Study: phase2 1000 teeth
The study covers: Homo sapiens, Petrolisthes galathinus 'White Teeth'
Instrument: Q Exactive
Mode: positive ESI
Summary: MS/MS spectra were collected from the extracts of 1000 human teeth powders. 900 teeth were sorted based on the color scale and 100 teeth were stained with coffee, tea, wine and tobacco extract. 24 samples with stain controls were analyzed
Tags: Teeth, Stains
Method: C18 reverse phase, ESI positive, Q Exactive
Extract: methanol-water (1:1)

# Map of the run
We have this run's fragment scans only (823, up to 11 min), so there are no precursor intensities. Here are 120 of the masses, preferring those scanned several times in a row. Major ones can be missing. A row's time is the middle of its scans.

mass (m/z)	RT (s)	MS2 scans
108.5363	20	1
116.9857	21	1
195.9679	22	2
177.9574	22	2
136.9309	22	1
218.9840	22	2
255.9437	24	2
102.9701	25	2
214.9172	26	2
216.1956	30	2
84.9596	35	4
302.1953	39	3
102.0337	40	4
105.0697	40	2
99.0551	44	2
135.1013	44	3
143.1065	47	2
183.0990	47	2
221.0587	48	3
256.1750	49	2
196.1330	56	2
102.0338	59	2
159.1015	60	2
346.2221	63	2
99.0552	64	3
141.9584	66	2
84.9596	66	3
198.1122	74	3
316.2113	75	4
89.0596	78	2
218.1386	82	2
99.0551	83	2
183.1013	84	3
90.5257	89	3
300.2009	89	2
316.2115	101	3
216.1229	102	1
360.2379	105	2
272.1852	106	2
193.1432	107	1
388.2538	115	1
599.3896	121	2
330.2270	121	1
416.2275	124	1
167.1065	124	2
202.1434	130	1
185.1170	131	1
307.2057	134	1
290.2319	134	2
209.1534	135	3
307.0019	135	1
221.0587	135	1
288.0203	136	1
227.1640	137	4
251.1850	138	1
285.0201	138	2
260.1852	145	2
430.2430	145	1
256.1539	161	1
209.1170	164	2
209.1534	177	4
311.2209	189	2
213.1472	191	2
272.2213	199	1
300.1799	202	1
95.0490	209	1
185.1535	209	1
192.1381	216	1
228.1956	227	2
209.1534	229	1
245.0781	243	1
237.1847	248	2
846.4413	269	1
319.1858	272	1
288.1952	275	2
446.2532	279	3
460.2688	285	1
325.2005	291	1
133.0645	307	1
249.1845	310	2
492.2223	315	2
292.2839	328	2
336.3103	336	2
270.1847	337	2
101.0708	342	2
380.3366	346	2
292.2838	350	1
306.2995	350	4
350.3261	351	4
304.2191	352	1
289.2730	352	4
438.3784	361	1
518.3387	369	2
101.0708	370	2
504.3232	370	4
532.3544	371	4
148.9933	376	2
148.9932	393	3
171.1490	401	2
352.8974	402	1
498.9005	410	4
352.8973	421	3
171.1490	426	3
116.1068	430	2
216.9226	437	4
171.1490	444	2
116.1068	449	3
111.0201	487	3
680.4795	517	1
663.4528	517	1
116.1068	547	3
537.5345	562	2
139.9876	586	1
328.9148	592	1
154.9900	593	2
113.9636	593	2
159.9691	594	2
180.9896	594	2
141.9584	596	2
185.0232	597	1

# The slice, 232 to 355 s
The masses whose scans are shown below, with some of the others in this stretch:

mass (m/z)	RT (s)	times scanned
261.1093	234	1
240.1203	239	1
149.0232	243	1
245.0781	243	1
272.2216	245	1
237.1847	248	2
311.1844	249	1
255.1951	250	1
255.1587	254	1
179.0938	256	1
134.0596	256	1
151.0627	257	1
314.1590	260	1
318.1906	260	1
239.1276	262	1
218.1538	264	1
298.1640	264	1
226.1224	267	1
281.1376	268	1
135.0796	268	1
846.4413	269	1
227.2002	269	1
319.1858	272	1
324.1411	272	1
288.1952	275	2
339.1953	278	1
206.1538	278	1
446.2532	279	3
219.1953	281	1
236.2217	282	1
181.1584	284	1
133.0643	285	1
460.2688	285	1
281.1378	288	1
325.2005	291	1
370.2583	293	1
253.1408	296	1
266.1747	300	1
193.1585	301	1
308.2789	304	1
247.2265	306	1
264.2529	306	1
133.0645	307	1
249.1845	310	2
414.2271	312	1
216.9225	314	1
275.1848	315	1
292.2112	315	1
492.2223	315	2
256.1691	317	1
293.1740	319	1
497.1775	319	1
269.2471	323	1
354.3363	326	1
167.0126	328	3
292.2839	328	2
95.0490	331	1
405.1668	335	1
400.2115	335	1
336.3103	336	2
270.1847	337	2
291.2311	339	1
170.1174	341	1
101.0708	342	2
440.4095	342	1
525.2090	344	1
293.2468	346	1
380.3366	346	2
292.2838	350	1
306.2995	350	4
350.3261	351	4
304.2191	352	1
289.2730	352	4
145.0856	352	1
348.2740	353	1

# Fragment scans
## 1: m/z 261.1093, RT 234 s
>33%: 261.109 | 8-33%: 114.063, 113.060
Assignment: Ion formula probably C13H18NaO4+.

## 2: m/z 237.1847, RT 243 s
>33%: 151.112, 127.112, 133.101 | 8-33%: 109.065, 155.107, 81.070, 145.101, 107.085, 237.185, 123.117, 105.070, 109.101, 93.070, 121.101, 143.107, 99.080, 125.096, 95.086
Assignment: Ion formula C15H25O2+; adduct and structure open. (p = 1.00).
Fragment ions: 81.070 C6H9+; 93.070 C7H9+; 95.086 C7H11+; 99.080 C6H11O+; 105.070 C8H9+; 107.085 C8H11+; 109.065 C7H9O+; 109.101 C8H13+; 121.101 C9H13+; 123.117 C9H15+; 125.096 C8H13O+; 127.112 C8H15O+; 133.101 C10H13+; 143.107 C8H15O2+ loss of C7H10; 151.112 C10H15O+ loss of C5H10O; 155.107 C9H15O2+ loss of C6H10; 237.185 precursor

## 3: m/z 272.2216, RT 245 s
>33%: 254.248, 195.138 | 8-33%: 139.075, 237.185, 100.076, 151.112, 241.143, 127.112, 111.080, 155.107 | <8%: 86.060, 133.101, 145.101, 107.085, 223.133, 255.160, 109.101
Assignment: Ion formula probably C15H30NO3+.

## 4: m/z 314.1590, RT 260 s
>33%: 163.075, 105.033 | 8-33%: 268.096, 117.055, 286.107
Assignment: Ion formula C15H24NO6+; adduct and structure open. (p = 0.97).
Fragment ions: 105.033 C7H5O+; 117.055 C5H9O3+; 163.075 C10H11O2+

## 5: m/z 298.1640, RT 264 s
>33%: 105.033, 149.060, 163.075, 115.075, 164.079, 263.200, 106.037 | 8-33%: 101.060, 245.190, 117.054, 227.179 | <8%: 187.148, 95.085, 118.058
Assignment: Ion C15H24NO5+, likely [M+NH4]+ of C15H20O5; structure open. (p = 0.88).
Fragment ions: 95.085 C7H11+; 101.060 C5H9O2+; 105.033 C7H5O+; 115.075 C6H11O2+; 117.054 C5H9O3+; 149.060 C9H9O2+; 163.075 C10H11O2+; 187.148 C14H19+

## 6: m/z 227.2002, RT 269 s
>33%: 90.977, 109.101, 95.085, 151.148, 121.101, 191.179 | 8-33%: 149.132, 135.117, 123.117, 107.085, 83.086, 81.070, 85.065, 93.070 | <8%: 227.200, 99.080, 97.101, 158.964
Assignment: Ion C14H27O2+, likely [M+H]+ of C14H26O2; structure open. (p = 0.97).
Fragment ions: 81.070 C6H9+; 83.086 C6H11+; 85.065 C5H9O+; 93.070 C7H9+; 95.085 C7H11+; 97.101 C7H13+; 99.080 C6H11O+; 107.085 C8H11+; 109.101 C8H13+; 121.101 C9H13+; 123.117 C9H15+; 149.132 C11H17+; 151.148 C11H19+ loss of C3H8O2; 191.179 C14H23+ loss of 2 H2O; 227.200 precursor

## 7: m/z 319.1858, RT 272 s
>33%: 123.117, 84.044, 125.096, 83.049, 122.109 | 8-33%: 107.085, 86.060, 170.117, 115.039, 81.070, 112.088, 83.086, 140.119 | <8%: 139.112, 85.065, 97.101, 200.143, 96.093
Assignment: Ion C14H27N2O6+, likely [M+NH4]+ of C14H23NO6; structure open. (p = 0.90). Likely class: Fatty Acyls. Another ion of the same compound would help confirm this.
Fragment ions: 81.070 C6H9+; 83.049 C5H7O+; 83.086 C6H11+; 84.044 C4H6NO+; 85.065 C5H9O+; 86.060 C4H8NO+; 97.101 C7H13+; 107.085 C8H11+; 115.039 C5H7O3+; 123.117 C9H15+; 125.096 C8H13O+; 139.112 C9H15O+; 170.117 C9H16NO2+

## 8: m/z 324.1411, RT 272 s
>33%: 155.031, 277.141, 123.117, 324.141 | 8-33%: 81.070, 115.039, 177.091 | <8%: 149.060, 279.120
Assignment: Appears at about the same time as scan 7, and together they fit one molecule, C14H23NO6, as [M+NH4]+ there and [M+Na]+ here. So this ion is probably C14H23NNaO6+.
Fragment ions: 81.070 C6H9+; 115.039 C5H7O3+; 123.117 C9H15+; 149.060 C9H9O2+; 155.031 C5H8NaO4+; 177.091 C11H13O2+; 279.120 C13H20NaO5+ loss of CH3NO; 324.141 precursor

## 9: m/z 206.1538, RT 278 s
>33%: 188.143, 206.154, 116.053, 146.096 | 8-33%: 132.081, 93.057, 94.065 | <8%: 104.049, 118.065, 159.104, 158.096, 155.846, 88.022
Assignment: Ion C13H20NO+, likely [M+H]+ of C13H19NO; structure open. (p = 0.96).
Fragment ions: 93.057 C6H7N+•; 94.065 C6H8N+; 104.049 C7H6N+; 118.065 C8H8N+ loss of C5H12O; 132.081 C9H10N+ loss of C4H10O; 146.096 C10H12N+ loss of C3H8O; 158.096 C11H12N+; 188.143 C13H18N+ loss of H2O; 206.154 precursor

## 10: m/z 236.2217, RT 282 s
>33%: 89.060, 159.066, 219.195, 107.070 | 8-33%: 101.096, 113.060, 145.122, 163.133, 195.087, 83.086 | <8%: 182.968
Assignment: [M+NH4]+ of C12H26O3, probably 1-[2-(2-butoxyethoxy)ethoxy]butane, CCCCOCCOCCOCCCC. (p = 0.78). Likely class: Organooxygen compounds.
Chance of each structure for C12H26O3 [M+NH4]+: 1-[2-(2-butoxyethoxy)ethoxy]butane, CCCCOCCOCCOCCCC 0.78; not listed 0.22
Fragment ions: 83.086 C6H11+; 101.096 C6H13O+ (*CCOCCCC); 107.070 C4H11O3+; 163.133 C8H19O3+ (*OCCOCCOCCCC); 219.195 C12H27O3+ loss of NH3

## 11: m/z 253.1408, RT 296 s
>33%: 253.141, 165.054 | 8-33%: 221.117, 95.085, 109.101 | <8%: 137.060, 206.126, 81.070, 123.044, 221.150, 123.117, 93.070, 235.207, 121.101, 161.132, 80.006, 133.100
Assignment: Ion formula probably C12H22NaO4+. The call may need more than this one scan.

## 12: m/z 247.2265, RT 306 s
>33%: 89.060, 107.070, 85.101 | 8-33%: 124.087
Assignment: [M+H]+ of C14H30O3; a weak lead is 2-(2-decoxyethoxy)ethanol, CCCCCCCCCCOCCOCCO or something close to it. (p = 0.61). Likely class: Organooxygen compounds.
Fragment ions: 85.101 C6H13+; 107.070 C4H11O3+

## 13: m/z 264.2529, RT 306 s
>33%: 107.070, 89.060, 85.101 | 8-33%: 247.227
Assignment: Appears at about the same time as scan 12, and together they fit one molecule, C14H30O3, as [M+H]+ there and [M+NH4]+ here. So this ion is probably C14H34NO3+.
Chance of each structure for C14H30O3 [M+NH4]+: 2-(2-decoxyethoxy)ethanol, CCCCCCCCCCOCCOCCO 0.30; 2-[2-(8-methylnonoxy)ethoxy]ethanol, CC(C)CCCCCCCOCCOCCO 0.07; not listed 0.63
Fragment ions: 85.101 C6H13+; 107.070 C4H11O3+; 247.227 C14H31O3+ loss of NH3

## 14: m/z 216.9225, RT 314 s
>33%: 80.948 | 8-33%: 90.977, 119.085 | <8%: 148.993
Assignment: Probably not a sample metabolite as such: salt cluster ion, C2H2O4ClNa4+. (p = 0.97)

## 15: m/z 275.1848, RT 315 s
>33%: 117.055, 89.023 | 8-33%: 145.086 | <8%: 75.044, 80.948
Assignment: Ion C14H27O5+, likely [M+H]+ of C14H26O5; structure open. (p = 0.98).
Fragment ions: 75.044 C3H7O2+; 89.023 C3H5O3+; 117.055 C5H9O3+; 145.086 C7H13O3+

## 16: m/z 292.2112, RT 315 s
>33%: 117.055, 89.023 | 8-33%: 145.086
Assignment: Elutes with scan 15, and together they fit one molecule, C14H26O5, as [M+H]+ there and [M+NH4]+ here. The ion is then C14H30NO5+.
Fragment ions: 89.023 C3H5O3+; 117.055 C5H9O3+; 145.086 C7H13O3+

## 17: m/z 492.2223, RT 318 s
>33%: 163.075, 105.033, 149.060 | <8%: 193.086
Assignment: Ion C25H34NO9+, likely [M+NH4]+ of C25H30O9; structure open. (p = 0.88). Likely class: Benzene and substituted derivatives. This scan alone may not settle the call.
Fragment ions: 105.033 C7H5O+; 149.060 C9H9O2+; 163.075 C10H11O2+; 193.086 C11H13O3+

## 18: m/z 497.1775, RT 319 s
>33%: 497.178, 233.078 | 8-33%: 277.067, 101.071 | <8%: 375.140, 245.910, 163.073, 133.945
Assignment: Appears at about the same time as scan 17, and the two masses fit one molecule, C25H30O9, as [M+NH4]+ there and [M+Na]+ here. So this ion is probably C25H30NaO9+.
Fragment ions: 163.073 C8H12NaO2+; 233.078 C11H14NaO4+; 277.067 C12H14NaO6+; 375.140 C18H24NaO7+; 497.178 precursor

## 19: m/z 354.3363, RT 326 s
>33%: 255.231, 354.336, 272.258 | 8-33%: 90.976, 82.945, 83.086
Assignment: Ion C22H44NO2+, likely [M+H]+ of C22H43NO2; structure open. (p = 0.87). Likely class: Fatty Acyls.
Fragment ions: 83.086 C6H11+; 255.231 C16H31O2+ loss of C6H13N; 272.258 C16H34NO2+ loss of C6H10; 354.336 precursor

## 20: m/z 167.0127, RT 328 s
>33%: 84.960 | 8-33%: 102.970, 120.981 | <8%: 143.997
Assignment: Reads as inorganic or metal-containing ion. (p = 0.80)

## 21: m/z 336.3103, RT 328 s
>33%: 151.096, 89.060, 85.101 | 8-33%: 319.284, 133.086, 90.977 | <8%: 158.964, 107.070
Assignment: [M+NH4]+ of C18H38O4; probably Triethylene Glycol Monododecyl Ether, CCCCCCCCCCCCOCCOCCOCCO or a near isomer. (p = 0.72). Likely class: Organooxygen compounds.
Fragment ions: 85.101 C6H13+; 107.070 C4H11O3+; 151.096 C6H15O4+; 319.284 C18H39O4+ loss of NH3

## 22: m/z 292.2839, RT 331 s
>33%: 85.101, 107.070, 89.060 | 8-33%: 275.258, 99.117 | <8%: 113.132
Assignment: [M+NH4]+ of C16H34O3; a weak lead is 2-(2-dodecoxyethoxy)ethanol, CCCCCCCCCCCCOCCOCCO or something close to it. (p = 0.53). Likely class: Organooxygen compounds.
Fragment ions: 85.101 C6H13+; 99.117 C7H15+; 107.070 C4H11O3+; 113.132 C8H17+; 275.258 C16H35O3+ loss of NH3

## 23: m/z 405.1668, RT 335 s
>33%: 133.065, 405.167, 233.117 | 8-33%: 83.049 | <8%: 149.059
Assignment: Ion formula probably C23H26NaO5+. This scan alone may not settle the call. (p = 0.69).
Chance of each structure for C23H26O5 [M+Na]+: COc1ccc(C2CC(=O)c3c(OC)cc(OC)c(CC=C(C)C)c3O2)cc1 0.13; not listed 0.87
Fragment ions: 83.049 C5H7O+; 133.065 C9H9O+; 149.059 C9H9O2+; 233.117 C14H17O3+; 405.167 precursor

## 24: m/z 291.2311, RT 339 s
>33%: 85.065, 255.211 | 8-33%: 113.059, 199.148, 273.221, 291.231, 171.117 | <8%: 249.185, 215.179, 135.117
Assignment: Ion C19H31O2+, likely [M+H]+ of C19H30O2; structure open. (p = 0.73).
Fragment ions: 85.065 C5H9O+; 113.059 C6H9O2+; 135.117 C10H15+; 215.179 C16H23+ loss of C3H8O2; 249.185 C16H25O2+ loss of C3H6; 255.211 C19H27+ loss of 2 H2O; 273.221 C19H29O+ loss of H2O; 291.231 precursor

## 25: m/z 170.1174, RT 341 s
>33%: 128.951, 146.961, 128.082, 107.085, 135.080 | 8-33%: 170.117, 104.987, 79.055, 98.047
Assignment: Ion formula C9H16NO2+; adduct and structure open.

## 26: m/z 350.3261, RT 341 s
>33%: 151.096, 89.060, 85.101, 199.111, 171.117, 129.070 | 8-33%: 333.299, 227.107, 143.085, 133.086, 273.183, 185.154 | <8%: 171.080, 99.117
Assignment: [M+NH4]+ of C19H40O4; a weak lead is 2-[2-(2-tridecoxyethoxy)ethoxy]ethanol, CCCCCCCCCCCCCOCCOCCOCCO or something close to it. (p = 0.53). Likely class: Organooxygen compounds.
Fragment ions: 85.101 C6H13+; 99.117 C7H15+; 151.096 C6H15O4+; 185.154 C11H21O2+; 333.299 C19H41O4+ loss of NH3

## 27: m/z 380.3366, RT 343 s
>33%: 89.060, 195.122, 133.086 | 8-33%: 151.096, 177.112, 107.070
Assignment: [M+NH4]+ of C20H42O5; a weak lead is 3,6,9,12-Tetraoxatetracosan-1-ol, CCCCCCCCCCCCOCCOCCOCCOCCO or something close to it. (p = 0.69). Likely class: Organooxygen compounds.
Fragment ions: 107.070 C4H11O3+; 151.096 C6H15O4+; 195.122 C8H19O5+

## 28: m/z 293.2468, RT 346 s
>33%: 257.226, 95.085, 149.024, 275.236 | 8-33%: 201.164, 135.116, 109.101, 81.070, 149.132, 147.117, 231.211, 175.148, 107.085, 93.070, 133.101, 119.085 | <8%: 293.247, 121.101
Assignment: Ion C19H33O2+, likely [M+H]+ of C19H32O2; structure open. (p = 0.87).
Fragment ions: 81.070 C6H9+; 93.070 C7H9+; 95.085 C7H11+; 107.085 C8H11+; 109.101 C8H13+; 119.085 C9H11+; 121.101 C9H13+; 133.101 C10H13+; 135.116 C10H15+; 147.117 C11H15+; 149.132 C11H17+; 175.148 C13H19+; 231.211 C17H27+ loss of C2H6O2; 257.226 C19H29+ loss of 2 H2O; 275.236 C19H31O+ loss of H2O; 293.247 precursor

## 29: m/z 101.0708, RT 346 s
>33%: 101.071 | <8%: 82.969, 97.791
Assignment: Ion formula probably C4H9N2O+. This scan alone may not settle the call.

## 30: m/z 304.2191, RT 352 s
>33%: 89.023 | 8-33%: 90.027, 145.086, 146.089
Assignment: Ion formula probably C16H31O5+. What was isolated is the M+1 isotope of that ion. (p = 0.63)

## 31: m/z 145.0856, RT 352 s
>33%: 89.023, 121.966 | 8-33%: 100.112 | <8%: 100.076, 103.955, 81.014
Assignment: Ion C7H13O3+, likely [M+H]+ of C7H12O3; structure open. (p = 0.78).
Chance of each structure for C7H12O3 [M+H]+: Ethyl levulinate, CCOC(=O)CCC(C)=O 0.05; butyl 2-oxopropanoate, CCCCOC(=O)C(C)=O 0.05; butyl 3-hydroxyprop-2-enoate, CCCCOC(=O)C=CO 0.04; not listed 0.86
Fragment ions: 89.023 C3H5O3+ loss of C4H8

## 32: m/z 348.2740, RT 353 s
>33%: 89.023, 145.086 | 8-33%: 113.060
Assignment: Ion formula probably C18H38NO5+. This scan alone may not settle the call. (p = 0.82).
Fragment ions: 89.023 C3H5O3+; 113.060 C6H9O2+; 145.086 C7H13O3+

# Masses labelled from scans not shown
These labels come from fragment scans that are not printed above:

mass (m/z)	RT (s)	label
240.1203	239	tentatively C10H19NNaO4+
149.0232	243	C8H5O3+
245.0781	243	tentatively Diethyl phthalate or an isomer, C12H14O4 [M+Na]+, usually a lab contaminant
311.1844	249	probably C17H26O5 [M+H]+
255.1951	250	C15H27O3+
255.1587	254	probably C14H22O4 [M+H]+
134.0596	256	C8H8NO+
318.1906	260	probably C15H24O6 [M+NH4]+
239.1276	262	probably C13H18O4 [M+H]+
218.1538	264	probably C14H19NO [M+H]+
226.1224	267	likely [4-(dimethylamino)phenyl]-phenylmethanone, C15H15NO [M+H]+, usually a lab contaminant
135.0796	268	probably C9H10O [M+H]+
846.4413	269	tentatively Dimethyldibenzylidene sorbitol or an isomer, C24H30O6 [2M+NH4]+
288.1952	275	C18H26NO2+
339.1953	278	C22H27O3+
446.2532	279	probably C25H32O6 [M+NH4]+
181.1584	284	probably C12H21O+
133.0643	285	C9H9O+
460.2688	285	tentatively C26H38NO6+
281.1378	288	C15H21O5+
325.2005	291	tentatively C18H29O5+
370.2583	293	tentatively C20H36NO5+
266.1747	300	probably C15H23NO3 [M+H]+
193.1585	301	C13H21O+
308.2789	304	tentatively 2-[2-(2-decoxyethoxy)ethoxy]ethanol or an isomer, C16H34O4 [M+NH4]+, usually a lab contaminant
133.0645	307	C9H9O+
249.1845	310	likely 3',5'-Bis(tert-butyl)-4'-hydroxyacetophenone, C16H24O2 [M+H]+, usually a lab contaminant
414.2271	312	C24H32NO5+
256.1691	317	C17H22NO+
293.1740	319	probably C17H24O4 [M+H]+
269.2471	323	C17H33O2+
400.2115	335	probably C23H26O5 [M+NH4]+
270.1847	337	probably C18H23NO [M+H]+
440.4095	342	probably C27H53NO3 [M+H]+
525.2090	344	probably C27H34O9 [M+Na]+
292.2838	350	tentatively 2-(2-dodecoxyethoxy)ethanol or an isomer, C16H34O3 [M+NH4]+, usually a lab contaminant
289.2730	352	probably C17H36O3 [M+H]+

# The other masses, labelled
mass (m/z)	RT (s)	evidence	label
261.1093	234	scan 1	tentatively C13H18NaO4+
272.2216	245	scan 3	tentatively C15H30NO3+
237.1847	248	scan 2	C15H25O2+
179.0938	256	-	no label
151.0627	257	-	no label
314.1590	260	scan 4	C15H24NO6+
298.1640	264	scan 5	probably C15H20O5 [M+NH4]+
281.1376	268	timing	probably [M+H]+ of the molecule that gives 298.1640 (C15H20O5)
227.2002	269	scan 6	probably C14H26O2 [M+H]+
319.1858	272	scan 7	probably C14H23NO6 [M+NH4]+
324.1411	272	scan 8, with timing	probably [M+Na]+ of the molecule that gives 319.1858 (C14H23NO6)
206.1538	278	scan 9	probably C13H19NO [M+H]+
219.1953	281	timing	probably [M+H]+ of the molecule that gives 236.2217 (likely 1-[2-(2-butoxyethoxy)ethoxy]butane), usually a lab contaminant
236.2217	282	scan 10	likely 1-[2-(2-butoxyethoxy)ethoxy]butane, C12H26O3 [M+NH4]+, usually a lab contaminant
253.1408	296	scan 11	tentatively C12H22NaO4+
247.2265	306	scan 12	tentatively 2-(2-decoxyethoxy)ethanol or an isomer, C14H30O3 [M+H]+, usually a lab contaminant
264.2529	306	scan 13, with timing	probably [M+NH4]+ of the molecule that gives 247.2265 (tentatively 2-(2-decoxyethoxy)ethanol or an isomer), usually a lab contaminant
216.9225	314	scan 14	probably a salt cluster ion
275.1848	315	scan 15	probably C14H26O5 [M+H]+
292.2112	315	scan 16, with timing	probably [M+NH4]+ of the molecule that gives 275.1848 (C14H26O5)
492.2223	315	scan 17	probably C25H30O9 [M+NH4]+
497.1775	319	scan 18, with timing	probably [M+Na]+ of the molecule that gives 492.2223 (C25H30O9)
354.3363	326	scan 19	probably C22H43NO2 [M+H]+
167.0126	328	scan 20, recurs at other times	probably an inorganic or metal-containing ion (perhaps background, or a peak's tail)
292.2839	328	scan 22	tentatively 2-(2-dodecoxyethoxy)ethanol or an isomer, C16H34O3 [M+NH4]+, usually a lab contaminant
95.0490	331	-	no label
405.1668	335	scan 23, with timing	probably [M+Na]+ of the molecule that gives 400.2115 (C23H26O5)
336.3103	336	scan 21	likely Triethylene Glycol Monododecyl Ether or an isomer, C18H38O4 [M+NH4]+, usually a lab contaminant
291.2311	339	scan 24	probably C19H30O2 [M+H]+
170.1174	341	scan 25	probably C9H16NO2+
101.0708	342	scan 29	tentatively C4H9N2O+
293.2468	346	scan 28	probably C19H32O2 [M+H]+
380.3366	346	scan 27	tentatively 3,6,9,12-Tetraoxatetracosan-1-ol or an isomer, C20H42O5 [M+NH4]+, usually a lab contaminant
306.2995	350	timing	probably [M+NH4]+ of the molecule that gives 289.2730 (C17H36O3)
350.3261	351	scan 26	tentatively 2-[2-(2-tridecoxyethoxy)ethoxy]ethanol or an isomer, C19H40O4 [M+NH4]+, usually a lab contaminant
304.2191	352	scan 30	perhaps an isotope peak of C16H31O5+
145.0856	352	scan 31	probably C7H12O3 [M+H]+
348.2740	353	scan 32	tentatively C18H38NO5+

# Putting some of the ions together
- At 264 s, 2 masses probably come from one molecule, C15H20O5: 298.1640 [M+NH4]+ and 281.1376 [M+H]+.
- At 272 s, 2 masses probably come from one molecule, C14H23NO6: 319.1858 [M+NH4]+ and 324.1411 [M+Na]+.
- At 282 s, 2 masses probably come from one molecule, likely 1-[2-(2-butoxyethoxy)ethoxy]butane (C12H26O3), usually a lab contaminant: 236.2217 [M+NH4]+ and 219.1953 [M+H]+.
- At 306 s, 2 masses probably come from one molecule, tentatively 2-(2-decoxyethoxy)ethanol or an isomer (C14H30O3), usually a lab contaminant: 247.2265 [M+H]+ and 264.2529 [M+NH4]+.
- At 315 s, 2 masses probably come from one molecule, C14H26O5: 275.1848 [M+H]+ and 292.2112 [M+NH4]+.
- At 315 s, 2 masses probably come from one molecule, C25H30O9: 492.2223 [M+NH4]+ and 497.1775 [M+Na]+.
- At 335 s, 2 masses probably come from one molecule, C23H26O5: 400.2115 [M+NH4]+ and 405.1668 [M+Na]+.
- At 352 s, 2 masses probably come from one molecule, C17H36O3: 289.2730 [M+H]+ and 306.2995 [M+NH4]+.